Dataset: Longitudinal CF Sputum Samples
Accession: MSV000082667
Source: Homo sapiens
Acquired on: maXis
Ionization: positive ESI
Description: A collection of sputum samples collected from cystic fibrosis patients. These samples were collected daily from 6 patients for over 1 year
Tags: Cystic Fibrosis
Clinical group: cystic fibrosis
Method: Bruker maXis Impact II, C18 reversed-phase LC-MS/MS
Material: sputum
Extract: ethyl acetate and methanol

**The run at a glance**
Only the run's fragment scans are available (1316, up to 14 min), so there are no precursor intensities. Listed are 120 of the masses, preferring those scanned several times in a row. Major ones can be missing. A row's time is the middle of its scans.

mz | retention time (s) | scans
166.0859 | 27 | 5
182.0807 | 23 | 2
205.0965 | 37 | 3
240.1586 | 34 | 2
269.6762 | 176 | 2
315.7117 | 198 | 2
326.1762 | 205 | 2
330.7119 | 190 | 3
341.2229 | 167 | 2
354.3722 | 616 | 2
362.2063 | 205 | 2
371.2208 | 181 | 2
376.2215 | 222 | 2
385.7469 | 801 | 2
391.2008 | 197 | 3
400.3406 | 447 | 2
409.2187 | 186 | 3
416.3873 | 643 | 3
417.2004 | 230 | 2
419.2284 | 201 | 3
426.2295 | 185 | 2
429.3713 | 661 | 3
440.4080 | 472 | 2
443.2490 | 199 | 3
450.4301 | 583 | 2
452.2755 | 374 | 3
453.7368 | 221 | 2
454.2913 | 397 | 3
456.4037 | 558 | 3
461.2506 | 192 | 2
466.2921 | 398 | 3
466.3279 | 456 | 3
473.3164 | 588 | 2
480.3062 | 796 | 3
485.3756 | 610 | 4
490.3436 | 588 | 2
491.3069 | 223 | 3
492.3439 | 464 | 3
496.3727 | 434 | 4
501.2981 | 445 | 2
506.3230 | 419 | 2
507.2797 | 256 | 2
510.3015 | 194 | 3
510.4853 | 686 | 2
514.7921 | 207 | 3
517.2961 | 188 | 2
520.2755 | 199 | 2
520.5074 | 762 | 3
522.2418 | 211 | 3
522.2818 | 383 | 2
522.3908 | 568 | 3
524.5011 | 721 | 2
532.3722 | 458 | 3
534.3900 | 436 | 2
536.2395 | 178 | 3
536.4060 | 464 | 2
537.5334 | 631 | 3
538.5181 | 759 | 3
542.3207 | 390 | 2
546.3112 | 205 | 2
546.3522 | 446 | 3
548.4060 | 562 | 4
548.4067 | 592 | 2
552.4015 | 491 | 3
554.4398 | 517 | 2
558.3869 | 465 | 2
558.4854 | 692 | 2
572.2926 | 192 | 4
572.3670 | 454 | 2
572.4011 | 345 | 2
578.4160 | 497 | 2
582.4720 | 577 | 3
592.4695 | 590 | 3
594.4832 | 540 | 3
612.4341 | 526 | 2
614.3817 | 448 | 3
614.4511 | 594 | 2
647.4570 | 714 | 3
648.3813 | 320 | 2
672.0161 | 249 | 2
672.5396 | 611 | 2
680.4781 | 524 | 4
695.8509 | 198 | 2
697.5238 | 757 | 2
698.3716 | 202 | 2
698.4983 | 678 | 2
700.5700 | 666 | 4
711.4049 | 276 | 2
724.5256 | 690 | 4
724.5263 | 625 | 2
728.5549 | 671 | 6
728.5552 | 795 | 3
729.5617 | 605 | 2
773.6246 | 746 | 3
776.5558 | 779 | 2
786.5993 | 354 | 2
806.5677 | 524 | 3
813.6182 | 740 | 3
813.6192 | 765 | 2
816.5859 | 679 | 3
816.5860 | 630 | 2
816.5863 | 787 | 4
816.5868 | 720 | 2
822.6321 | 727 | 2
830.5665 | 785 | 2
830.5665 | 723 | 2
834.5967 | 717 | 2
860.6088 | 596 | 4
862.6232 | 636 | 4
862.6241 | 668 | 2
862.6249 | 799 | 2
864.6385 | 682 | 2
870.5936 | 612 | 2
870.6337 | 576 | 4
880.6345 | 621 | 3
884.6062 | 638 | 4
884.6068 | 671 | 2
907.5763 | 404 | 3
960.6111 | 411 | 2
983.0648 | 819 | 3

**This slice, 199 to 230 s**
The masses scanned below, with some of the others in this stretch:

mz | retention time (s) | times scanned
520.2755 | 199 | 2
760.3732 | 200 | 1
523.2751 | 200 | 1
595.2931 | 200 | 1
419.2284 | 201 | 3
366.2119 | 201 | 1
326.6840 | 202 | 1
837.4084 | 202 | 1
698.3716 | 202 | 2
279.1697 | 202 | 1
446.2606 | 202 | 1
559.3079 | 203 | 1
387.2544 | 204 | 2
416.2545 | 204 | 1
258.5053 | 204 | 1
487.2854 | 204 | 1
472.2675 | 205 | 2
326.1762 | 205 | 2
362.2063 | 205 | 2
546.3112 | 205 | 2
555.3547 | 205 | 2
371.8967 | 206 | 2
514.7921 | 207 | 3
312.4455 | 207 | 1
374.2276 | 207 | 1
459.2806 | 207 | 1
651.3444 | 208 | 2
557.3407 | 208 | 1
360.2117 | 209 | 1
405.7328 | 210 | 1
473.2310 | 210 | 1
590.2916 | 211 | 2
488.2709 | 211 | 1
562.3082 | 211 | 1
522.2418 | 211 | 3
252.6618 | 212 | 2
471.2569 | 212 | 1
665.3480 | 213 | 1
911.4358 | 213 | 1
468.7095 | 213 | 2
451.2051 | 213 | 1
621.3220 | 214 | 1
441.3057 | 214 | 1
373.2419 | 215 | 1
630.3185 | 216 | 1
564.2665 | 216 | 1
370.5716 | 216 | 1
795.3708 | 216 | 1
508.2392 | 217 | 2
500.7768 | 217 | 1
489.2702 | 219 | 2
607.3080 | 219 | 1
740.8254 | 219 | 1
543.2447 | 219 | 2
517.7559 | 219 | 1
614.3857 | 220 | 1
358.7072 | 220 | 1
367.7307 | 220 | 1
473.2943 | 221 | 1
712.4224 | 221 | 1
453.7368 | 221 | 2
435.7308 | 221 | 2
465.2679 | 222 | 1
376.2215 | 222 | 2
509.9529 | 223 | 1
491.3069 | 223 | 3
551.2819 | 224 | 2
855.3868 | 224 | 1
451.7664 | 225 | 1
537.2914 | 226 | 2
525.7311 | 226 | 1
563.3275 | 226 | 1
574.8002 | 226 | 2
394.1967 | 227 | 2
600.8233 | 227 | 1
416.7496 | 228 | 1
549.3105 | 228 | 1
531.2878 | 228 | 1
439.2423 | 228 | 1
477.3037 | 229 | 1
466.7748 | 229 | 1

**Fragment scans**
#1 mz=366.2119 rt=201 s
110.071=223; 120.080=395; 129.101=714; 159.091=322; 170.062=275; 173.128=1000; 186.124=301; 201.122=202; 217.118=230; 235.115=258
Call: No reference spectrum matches. No formula scored well. Fragments with one fitting formula: 173.128 C8H17N2O2+, 159.091 C10H11N2+, 120.080 C8H10N+, 110.071 C5H8N3+. Possible markers: 159.091 (tryptophan immonium), 120.080 (phenylalanine immonium), 110.071 (histidine immonium).

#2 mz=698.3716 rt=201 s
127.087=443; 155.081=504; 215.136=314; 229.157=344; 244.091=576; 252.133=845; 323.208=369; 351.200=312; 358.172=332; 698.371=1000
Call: Best ion formula, uncertain: C31H52N7O11+. (p = 0.75).
Assigned peaks: 155.081: C7H11N2O2+ | 244.091: C7H12N6O4+• | 252.133: C12H18N3O3+ | 323.208: C16H27N4O3+ | 358.172: C14H24N5O6+ | 698.371: precursor

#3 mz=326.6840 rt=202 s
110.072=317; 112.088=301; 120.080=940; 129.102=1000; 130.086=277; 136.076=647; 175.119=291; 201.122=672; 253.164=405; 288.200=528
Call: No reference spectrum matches. No formula scored well. Fragments with one fitting formula: 120.080 C8H10N+. Possible markers: 120.080 (phenylalanine immonium).

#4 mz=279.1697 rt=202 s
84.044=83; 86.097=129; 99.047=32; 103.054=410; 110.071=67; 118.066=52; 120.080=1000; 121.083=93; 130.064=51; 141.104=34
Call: C15H23N2O3+; most likely C15H22N2O3 as [M+H]+. No structure assigned. (p = 0.93).
Assigned peaks: 84.044: C4H6NO+ (C11H17NO2 lost) | 86.097: C5H12N+ (C10H11NO3 lost) | 103.054: C8H7+ (C7H16N2O3 lost) | 118.066: C8H8N+ (C7H15NO3 lost) | 120.080: C8H10N+ (C7H13NO3 lost) | 130.064: C9H8N+ (C6H15NO3 lost)
Ranked candidates for C15H22N2O3 [M+H]+: H-Phe-Leu-OH, CC(C)CC(NC(=O)C(N)Cc1ccccc1)C(=O)O 13% | H-Ile-Phe, CCC(C)C(N)C(=O)NC(Cc1ccccc1)C(=O)O 4% | Phenylalanylisoleucine, CCC(C)C(NC(=O)C(N)Cc1ccccc1)C(=O)O 4% | other 79%

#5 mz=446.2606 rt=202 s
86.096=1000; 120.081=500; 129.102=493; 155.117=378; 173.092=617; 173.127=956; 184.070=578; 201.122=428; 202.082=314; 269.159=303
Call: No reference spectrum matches. No formula scored well. Fragments with one fitting formula: 173.092 C7H13N2O3+, 155.117 C8H15N2O+, 129.102 C6H13N2O+, 120.081 C8H10N+, 86.096 C5H12N+. Possible markers: 120.081 (phenylalanine immonium), 86.096 (leucine or isoleucine immonium).

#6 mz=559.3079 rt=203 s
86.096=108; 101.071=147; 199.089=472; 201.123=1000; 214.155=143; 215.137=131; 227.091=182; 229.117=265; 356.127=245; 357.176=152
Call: Best ion formula, uncertain: C24H43N6O9+. A better scan would help confirm this. (p = 0.73).
Assigned peaks: 86.096: C5H12N+ | 101.071: C4H9N2O+ | 201.123: C9H17N2O3+ | 214.155: C10H20N3O2+ | 229.117: C10H17N2O4+ | 357.176: C15H25N4O6+

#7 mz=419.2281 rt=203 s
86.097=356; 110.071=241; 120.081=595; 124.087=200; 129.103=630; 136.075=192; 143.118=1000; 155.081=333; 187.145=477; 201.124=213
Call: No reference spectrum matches. No formula scored well. Fragments with one fitting formula: 155.081 C7H11N2O2+, 143.118 C7H15N2O+, 136.075 C8H10NO+, 120.081 C8H10N+. Possible markers: 136.075 (tyrosine immonium), 120.081 (phenylalanine immonium).

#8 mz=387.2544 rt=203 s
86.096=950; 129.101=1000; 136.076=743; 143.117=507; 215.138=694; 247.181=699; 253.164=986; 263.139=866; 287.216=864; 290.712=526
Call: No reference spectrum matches. No formula scored well. Fragments with one fitting formula: 136.076 C8H10NO+, 86.096 C5H12N+. Possible markers: 136.076 (tyrosine immonium), 86.096 (leucine or isoleucine immonium).

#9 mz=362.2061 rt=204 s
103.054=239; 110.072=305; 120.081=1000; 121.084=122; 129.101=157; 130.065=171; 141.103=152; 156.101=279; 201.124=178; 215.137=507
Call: Best ion formula, uncertain: C19H28N3O4+. (p = 0.61).
Assigned peaks: 103.054: C8H7+ | 120.081: C8H10N+ | 129.101: C6H13N2O+ | 130.065: C9H8N+ | 141.103: C7H13N2O+ | 156.101: C8H14NO2+ | 201.124: C9H17N2O3+ (C10H11NO lost)
Ranked candidates: Phe-Pro-Val, CC(C)C(NC(=O)C1CCCN1C(=O)C(N)Cc1ccccc1)C(=O)O as [M+H]+ 8% | Phe-Thr-Ile, CCC(C)C(NC(=O)C(NC(=O)C(N)Cc1ccccc1)C(C)O)C(=O)O as [M+H-H2O]+ 6% | Phe-Ile-Thr, CCC(C)C(NC(=O)C(N)Cc1ccccc1)C(=O)NC(C(=O)O)C(C)O as [M+H-H2O]+ 5% | other 81%

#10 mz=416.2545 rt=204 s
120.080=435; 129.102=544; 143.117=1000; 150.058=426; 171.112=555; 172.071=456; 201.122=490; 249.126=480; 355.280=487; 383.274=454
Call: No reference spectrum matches. No formula scored well. Fragments with one fitting formula: 172.071 C6H10N3O3+, 129.102 C6H13N2O+, 120.080 C8H10N+. Possible markers: 120.080 (phenylalanine immonium).

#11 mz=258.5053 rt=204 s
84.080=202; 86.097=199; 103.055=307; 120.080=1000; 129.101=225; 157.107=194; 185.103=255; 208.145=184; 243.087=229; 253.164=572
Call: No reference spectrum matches. No formula scored well.

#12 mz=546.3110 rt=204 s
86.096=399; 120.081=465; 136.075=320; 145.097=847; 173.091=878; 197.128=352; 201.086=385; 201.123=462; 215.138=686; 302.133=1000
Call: Best ion formula, uncertain: C24H44N5O9+. (p = 0.65).
Assigned peaks: 86.096: C5H12N+ | 120.081: C8H10N+ | 136.075: C8H10NO+ | 145.097: C6H13N2O2+ | 173.091: C7H13N2O3+ | 197.128: C10H17N2O2+ | 201.086: C8H13N2O4+ | 201.123: C9H17N2O3+ | 215.138: C10H19N2O3+ | 302.133: C12H20N3O6+

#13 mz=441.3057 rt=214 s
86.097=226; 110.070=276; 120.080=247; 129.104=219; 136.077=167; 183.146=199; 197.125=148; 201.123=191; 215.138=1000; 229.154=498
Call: Best ion formula, uncertain: C22H41N4O5+. A better scan would help confirm this. (p = 0.78).
Assigned peaks: 86.097: C5H12N+ | 120.080: C8H10N+ | 201.123: C9H17N2O3+ | 215.138: C10H19N2O3+ | 229.154: C11H21N2O3+

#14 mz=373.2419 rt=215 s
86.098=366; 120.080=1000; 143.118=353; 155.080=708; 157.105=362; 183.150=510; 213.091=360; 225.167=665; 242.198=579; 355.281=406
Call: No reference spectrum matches. No formula scored well. Fragments with one fitting formula: 143.118 C7H15N2O+, 120.080 C8H10N+. Possible markers: 120.080 (phenylalanine immonium).

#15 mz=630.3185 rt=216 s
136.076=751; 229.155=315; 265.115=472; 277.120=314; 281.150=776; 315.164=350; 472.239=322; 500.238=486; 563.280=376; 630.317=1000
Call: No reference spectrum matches. Formula candidates: C33H48N3O7S+ 0.08. Fragments with one fitting formula: 136.076 C8H10NO+. Possible markers: 136.076 (tyrosine immonium).

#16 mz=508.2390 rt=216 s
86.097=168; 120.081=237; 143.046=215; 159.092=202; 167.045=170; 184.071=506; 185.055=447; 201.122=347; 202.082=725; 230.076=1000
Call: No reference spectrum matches. Formula candidates: C23H34N5O8+ 0.09. Fragments with one fitting formula: 159.092 C10H11N2+, 120.081 C8H10N+, 86.097 C5H12N+. Possible markers: 159.092 (tryptophan immonium), 120.081 (phenylalanine immonium).

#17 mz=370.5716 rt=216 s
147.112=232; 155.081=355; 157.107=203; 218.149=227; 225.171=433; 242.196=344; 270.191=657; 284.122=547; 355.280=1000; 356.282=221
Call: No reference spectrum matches. No formula scored well. Fragments with one fitting formula: 147.112 C6H15N2O2+.

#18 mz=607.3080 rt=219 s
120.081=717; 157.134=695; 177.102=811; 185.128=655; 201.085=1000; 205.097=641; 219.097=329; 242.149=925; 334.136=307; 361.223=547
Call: C28H43N6O9+; most likely C28H42N6O9 as [M+H]+. No structure assigned. (p = 0.78).
Assigned peaks: 120.081: C8H10N+ | 157.134: C8H17N2O+ | 177.102: C10H13N2O+ | 185.128: C9H17N2O2+ | 201.085: C6H11N5O3+• | 205.097: C11H13N2O2+ | 219.097: C8H15N2O5+ | 242.149: C11H20N3O3+ | 361.223: C19H29N4O3+
Ranked candidates for C28H42N6O9 [M+H]+: CC(C)CC(NC(=O)C(C)N)C(=O)NCC(=O)NC(Cc1ccccc1)C(=O)NC(CCC(=O)O)C(=O)NC(C)C(=O)O (in silico) 11% | other 89%

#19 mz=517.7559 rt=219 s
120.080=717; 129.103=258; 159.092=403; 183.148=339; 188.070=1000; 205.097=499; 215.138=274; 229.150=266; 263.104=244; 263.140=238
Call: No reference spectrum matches. No formula scored well. Fragments with one fitting formula: 129.103 C6H13N2O+, 120.080 C8H10N+. Possible markers: 120.080 (phenylalanine immonium).

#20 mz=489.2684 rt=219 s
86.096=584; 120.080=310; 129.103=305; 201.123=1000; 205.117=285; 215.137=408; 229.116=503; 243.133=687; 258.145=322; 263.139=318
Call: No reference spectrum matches. No formula scored well. Fragments with one fitting formula: 120.080 C8H10N+, 86.096 C5H12N+. Possible markers: 120.080 (phenylalanine immonium), 86.096 (leucine or isoleucine immonium).

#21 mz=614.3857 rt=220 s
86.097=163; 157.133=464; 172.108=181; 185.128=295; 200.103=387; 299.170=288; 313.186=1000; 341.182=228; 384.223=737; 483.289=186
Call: [M+H]+ of C28H51N7O8; a weak lead is CCC(C)C(NC(=O)C(NC(=O)C(C)NC(=O)C(C)N)C(C)C)C(=O)NC(CCC(N)=O)C(=O)NC(CC(C)C)C(=O)O or something close to it. (p = 0.51).
Assigned peaks: 86.097: C5H12N+ | 157.133: C8H17N2O+ | 172.108: C7H14N3O2+ | 185.128: C9H17N2O2+ | 200.103: C8H14N3O3+ | 341.182: C15H25N4O5+ | 384.223: C17H30N5O5+ | 483.289: C22H39N6O6+ (C6H13NO2 lost)

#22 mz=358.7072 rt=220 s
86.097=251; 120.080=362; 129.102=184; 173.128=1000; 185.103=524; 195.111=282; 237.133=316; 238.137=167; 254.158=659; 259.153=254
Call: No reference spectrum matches. No formula scored well. Fragments with one fitting formula: 129.102 C6H13N2O+, 120.080 C8H10N+. Possible markers: 120.080 (phenylalanine immonium).

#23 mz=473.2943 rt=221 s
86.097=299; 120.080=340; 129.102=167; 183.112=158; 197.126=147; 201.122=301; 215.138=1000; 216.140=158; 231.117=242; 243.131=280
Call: C22H41N4O7+; most likely C22H40N4O7 as [M+H]+. No structure assigned. A better scan would help confirm this. (p = 0.71).
Assigned peaks: 120.080: C8H10N+ | 129.102: C6H13N2O+ | 183.112: C9H15N2O2+ | 201.122: C9H17N2O3+ | 215.138: C10H19N2O3+

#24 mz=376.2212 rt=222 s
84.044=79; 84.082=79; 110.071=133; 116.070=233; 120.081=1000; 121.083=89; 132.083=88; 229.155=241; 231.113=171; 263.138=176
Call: C20H30N3O4+; most likely C20H29N3O4 as [M+H]+. No structure assigned. A better scan would help confirm this. (p = 0.74).
Assigned peaks: 84.044: C4H6NO+ | 110.071: C5H8N3+ | 116.070: C5H10NO2+ | 120.081: C8H10N+ | 231.113: C13H15N2O2+ (C7H15NO2 lost) | 263.138: C14H19N2O3+ (C6H11NO lost)
Ranked candidates for C20H29N3O4 [M+H]+: Phe-Pro-Ile, CCC(C)C(NC(=O)C1CCCN1C(=O)C(N)Cc1ccccc1)C(=O)O 10% | Leu-Phe-Pro, CC(C)CC(N)C(=O)NC(Cc1ccccc1)C(=O)N1CCCC1C(=O)O 8% | Ile-Phe-Pro, CCC(C)C(N)C(=O)NC(Cc1ccccc1)C(=O)N1CCCC1C(=O)O 6% | Phe-Ile-Pro, CCC(C)C(NC(=O)C(N)Cc1ccccc1)C(=O)N1CCCC1C(=O)O 3% | other 73%

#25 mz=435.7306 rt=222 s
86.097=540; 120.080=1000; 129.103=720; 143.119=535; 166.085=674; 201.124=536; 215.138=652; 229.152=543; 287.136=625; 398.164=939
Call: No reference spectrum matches. No formula scored well. Fragments with one fitting formula: 120.080 C8H10N+, 86.097 C5H12N+. Possible markers: 120.080 (phenylalanine immonium), 86.097 (leucine or isoleucine immonium).

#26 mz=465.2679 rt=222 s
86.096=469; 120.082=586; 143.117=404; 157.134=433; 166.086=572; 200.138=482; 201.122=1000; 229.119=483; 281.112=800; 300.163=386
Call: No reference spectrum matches. No formula scored well. Fragments with one fitting formula: 166.086 C9H12NO2+, 86.096 C5H12N+. Possible markers: 86.096 (leucine or isoleucine immonium).

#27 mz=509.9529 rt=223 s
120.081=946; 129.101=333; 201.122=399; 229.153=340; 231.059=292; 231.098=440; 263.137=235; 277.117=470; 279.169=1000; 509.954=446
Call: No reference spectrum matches. No formula scored well. Fragments with one fitting formula: 120.081 C8H10N+. Possible markers: 120.081 (phenylalanine immonium).

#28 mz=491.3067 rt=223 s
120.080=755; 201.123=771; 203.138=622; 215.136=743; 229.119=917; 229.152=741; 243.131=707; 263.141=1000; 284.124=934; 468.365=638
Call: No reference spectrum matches. No formula scored well. Fragments with one fitting formula: 120.080 C8H10N+. Possible markers: 120.080 (phenylalanine immonium).

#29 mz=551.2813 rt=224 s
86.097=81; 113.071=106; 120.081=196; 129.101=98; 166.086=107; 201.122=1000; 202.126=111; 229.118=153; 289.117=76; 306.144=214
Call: C25H39N6O8+; most likely C25H38N6O8 as [M+H]+. No structure assigned. (p = 0.81).
Assigned peaks: 86.097: C5H12N+ | 113.071: C5H9N2O+ | 120.081: C8H10N+ | 166.086: C9H12NO2+ | 201.122: C9H17N2O3+ | 289.117: C15H17N2O4+ | 306.144: C15H20N3O4+

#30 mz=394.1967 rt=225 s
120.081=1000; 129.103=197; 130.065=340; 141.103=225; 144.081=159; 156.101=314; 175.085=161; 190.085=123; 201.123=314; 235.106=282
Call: [M+H]+ of C19H27N3O6; a weak lead is Leu-Phe-Asp, CC(C)CC(N)C(=O)NC(Cc1ccccc1)C(=O)NC(CC(=O)O)C(=O)O or something close to it. (p = 0.52).
Assigned peaks: 120.081: C8H10N+ | 130.065: C9H8N+ | 144.081: C10H10N+ | 156.101: C8H14NO2+ | 175.085: C10H11N2O+ | 201.123: C9H17N2O3+ (C10H11NO3 lost)

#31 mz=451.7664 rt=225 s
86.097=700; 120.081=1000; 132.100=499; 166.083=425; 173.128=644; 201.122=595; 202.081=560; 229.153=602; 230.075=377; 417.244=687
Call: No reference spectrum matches. No formula scored well. Fragments with one fitting formula: 120.081 C8H10N+. Possible markers: 120.081 (phenylalanine immonium).

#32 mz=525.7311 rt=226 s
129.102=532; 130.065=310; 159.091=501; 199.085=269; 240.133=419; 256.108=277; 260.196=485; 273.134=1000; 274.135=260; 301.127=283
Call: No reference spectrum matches. No formula scored well. Fragments with one fitting formula: 159.091 C10H11N2+, 130.065 C9H8N+, 129.102 C6H13N2O+. Possible markers: 159.091 (tryptophan immonium), 130.065 (indole methylene).

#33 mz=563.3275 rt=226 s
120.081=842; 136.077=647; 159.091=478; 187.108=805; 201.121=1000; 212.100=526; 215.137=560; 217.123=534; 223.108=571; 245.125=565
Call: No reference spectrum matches. No formula scored well. Fragments with one fitting formula: 159.091 C10H11N2+. Possible markers: 159.091 (tryptophan immonium).

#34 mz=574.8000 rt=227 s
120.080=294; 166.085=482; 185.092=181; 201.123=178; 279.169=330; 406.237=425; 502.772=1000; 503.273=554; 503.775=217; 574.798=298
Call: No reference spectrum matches. No formula scored well. Fragments with one fitting formula: 120.080 C8H10N+. Possible markers: 120.080 (phenylalanine immonium).

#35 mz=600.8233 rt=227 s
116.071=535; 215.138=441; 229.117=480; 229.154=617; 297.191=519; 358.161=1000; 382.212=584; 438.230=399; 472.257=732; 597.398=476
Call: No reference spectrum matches. No formula scored well. Fragments with one fitting formula: 116.071 C5H10NO2+.

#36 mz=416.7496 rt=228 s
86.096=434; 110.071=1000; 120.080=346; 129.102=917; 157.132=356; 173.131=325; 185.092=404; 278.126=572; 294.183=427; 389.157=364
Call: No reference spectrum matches. No formula scored well. Fragments with one fitting formula: 173.131 C13H17+, 129.102 C6H13N2O+, 120.080 C8H10N+, 110.071 C5H8N3+, 86.096 C5H12N+. Possible markers: 120.080 (phenylalanine immonium), 110.071 (histidine immonium), 86.096 (leucine or isoleucine immonium).

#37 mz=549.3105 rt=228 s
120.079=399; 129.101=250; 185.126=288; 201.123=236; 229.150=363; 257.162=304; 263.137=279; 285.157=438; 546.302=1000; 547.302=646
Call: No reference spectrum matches. No formula scored well.

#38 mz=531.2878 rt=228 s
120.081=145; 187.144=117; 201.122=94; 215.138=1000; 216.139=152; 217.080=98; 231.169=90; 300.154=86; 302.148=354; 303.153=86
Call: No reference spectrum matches. No formula scored well. Fragments with one fitting formula: 120.081 C8H10N+.

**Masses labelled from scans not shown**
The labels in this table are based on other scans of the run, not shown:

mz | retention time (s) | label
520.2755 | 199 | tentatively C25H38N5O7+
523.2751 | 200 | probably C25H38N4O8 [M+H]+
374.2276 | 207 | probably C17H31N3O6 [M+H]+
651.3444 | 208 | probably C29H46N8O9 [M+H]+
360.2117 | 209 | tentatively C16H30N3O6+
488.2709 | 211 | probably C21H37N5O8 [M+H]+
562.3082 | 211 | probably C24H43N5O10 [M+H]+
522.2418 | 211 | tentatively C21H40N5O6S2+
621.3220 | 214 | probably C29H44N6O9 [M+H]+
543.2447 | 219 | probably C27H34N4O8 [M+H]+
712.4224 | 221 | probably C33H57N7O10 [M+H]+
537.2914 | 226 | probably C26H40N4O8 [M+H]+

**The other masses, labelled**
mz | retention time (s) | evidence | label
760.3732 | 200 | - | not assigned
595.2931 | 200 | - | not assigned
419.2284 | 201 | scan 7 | not assigned
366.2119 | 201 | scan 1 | not assigned
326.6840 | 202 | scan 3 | not assigned
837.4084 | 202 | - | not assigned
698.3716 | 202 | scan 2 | tentatively C31H52N7O11+
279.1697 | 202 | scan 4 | probably C15H22N2O3 [M+H]+
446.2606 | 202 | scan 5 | not assigned
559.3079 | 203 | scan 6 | tentatively C24H43N6O9+
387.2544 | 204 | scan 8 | not assigned
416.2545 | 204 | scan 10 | not assigned
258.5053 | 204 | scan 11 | not assigned
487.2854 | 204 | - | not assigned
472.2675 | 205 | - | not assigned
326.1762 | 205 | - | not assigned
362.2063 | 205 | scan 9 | tentatively C19H28N3O4+
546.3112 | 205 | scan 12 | tentatively C24H44N5O9+
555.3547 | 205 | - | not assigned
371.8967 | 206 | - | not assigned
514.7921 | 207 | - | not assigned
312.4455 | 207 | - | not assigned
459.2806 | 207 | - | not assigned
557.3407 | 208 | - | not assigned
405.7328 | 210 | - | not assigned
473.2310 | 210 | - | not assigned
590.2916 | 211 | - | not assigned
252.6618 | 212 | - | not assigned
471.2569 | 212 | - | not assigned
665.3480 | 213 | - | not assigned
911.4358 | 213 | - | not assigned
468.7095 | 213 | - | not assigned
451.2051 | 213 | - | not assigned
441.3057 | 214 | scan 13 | tentatively C22H41N4O5+
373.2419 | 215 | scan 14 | not assigned
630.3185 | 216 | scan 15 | not assigned
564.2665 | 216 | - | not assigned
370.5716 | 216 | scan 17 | not assigned
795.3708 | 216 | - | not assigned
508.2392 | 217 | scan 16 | not assigned
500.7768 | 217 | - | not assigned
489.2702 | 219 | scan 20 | not assigned
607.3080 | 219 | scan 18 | probably C28H42N6O9 [M+H]+
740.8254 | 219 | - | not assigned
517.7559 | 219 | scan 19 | not assigned
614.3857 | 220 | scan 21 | tentatively CCC(C)C(NC(=O)C(NC(=O)C(C)NC(=O)C(C)N)C(C)C)C(=O)NC(CCC(N)=O)C(=O)NC(CC(C)C)C(=O)O or an isomer, C28H51N7O8 [M+H]+
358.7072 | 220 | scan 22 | not assigned
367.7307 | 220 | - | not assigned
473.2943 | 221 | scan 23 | probably C22H40N4O7 [M+H]+
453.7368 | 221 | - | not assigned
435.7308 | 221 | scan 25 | not assigned
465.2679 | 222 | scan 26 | not assigned
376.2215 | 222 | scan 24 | probably C20H29N3O4 [M+H]+
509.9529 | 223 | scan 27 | not assigned
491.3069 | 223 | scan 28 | not assigned
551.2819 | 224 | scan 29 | probably C25H38N6O8 [M+H]+
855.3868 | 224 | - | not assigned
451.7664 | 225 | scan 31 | not assigned
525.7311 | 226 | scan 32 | not assigned
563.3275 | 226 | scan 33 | not assigned
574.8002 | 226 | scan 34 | not assigned
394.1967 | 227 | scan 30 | tentatively Leu-Phe-Asp or an isomer, C19H27N3O6 [M+H]+
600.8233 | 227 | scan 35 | not assigned
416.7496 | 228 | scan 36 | not assigned
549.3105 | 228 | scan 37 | not assigned
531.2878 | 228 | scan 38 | not assigned
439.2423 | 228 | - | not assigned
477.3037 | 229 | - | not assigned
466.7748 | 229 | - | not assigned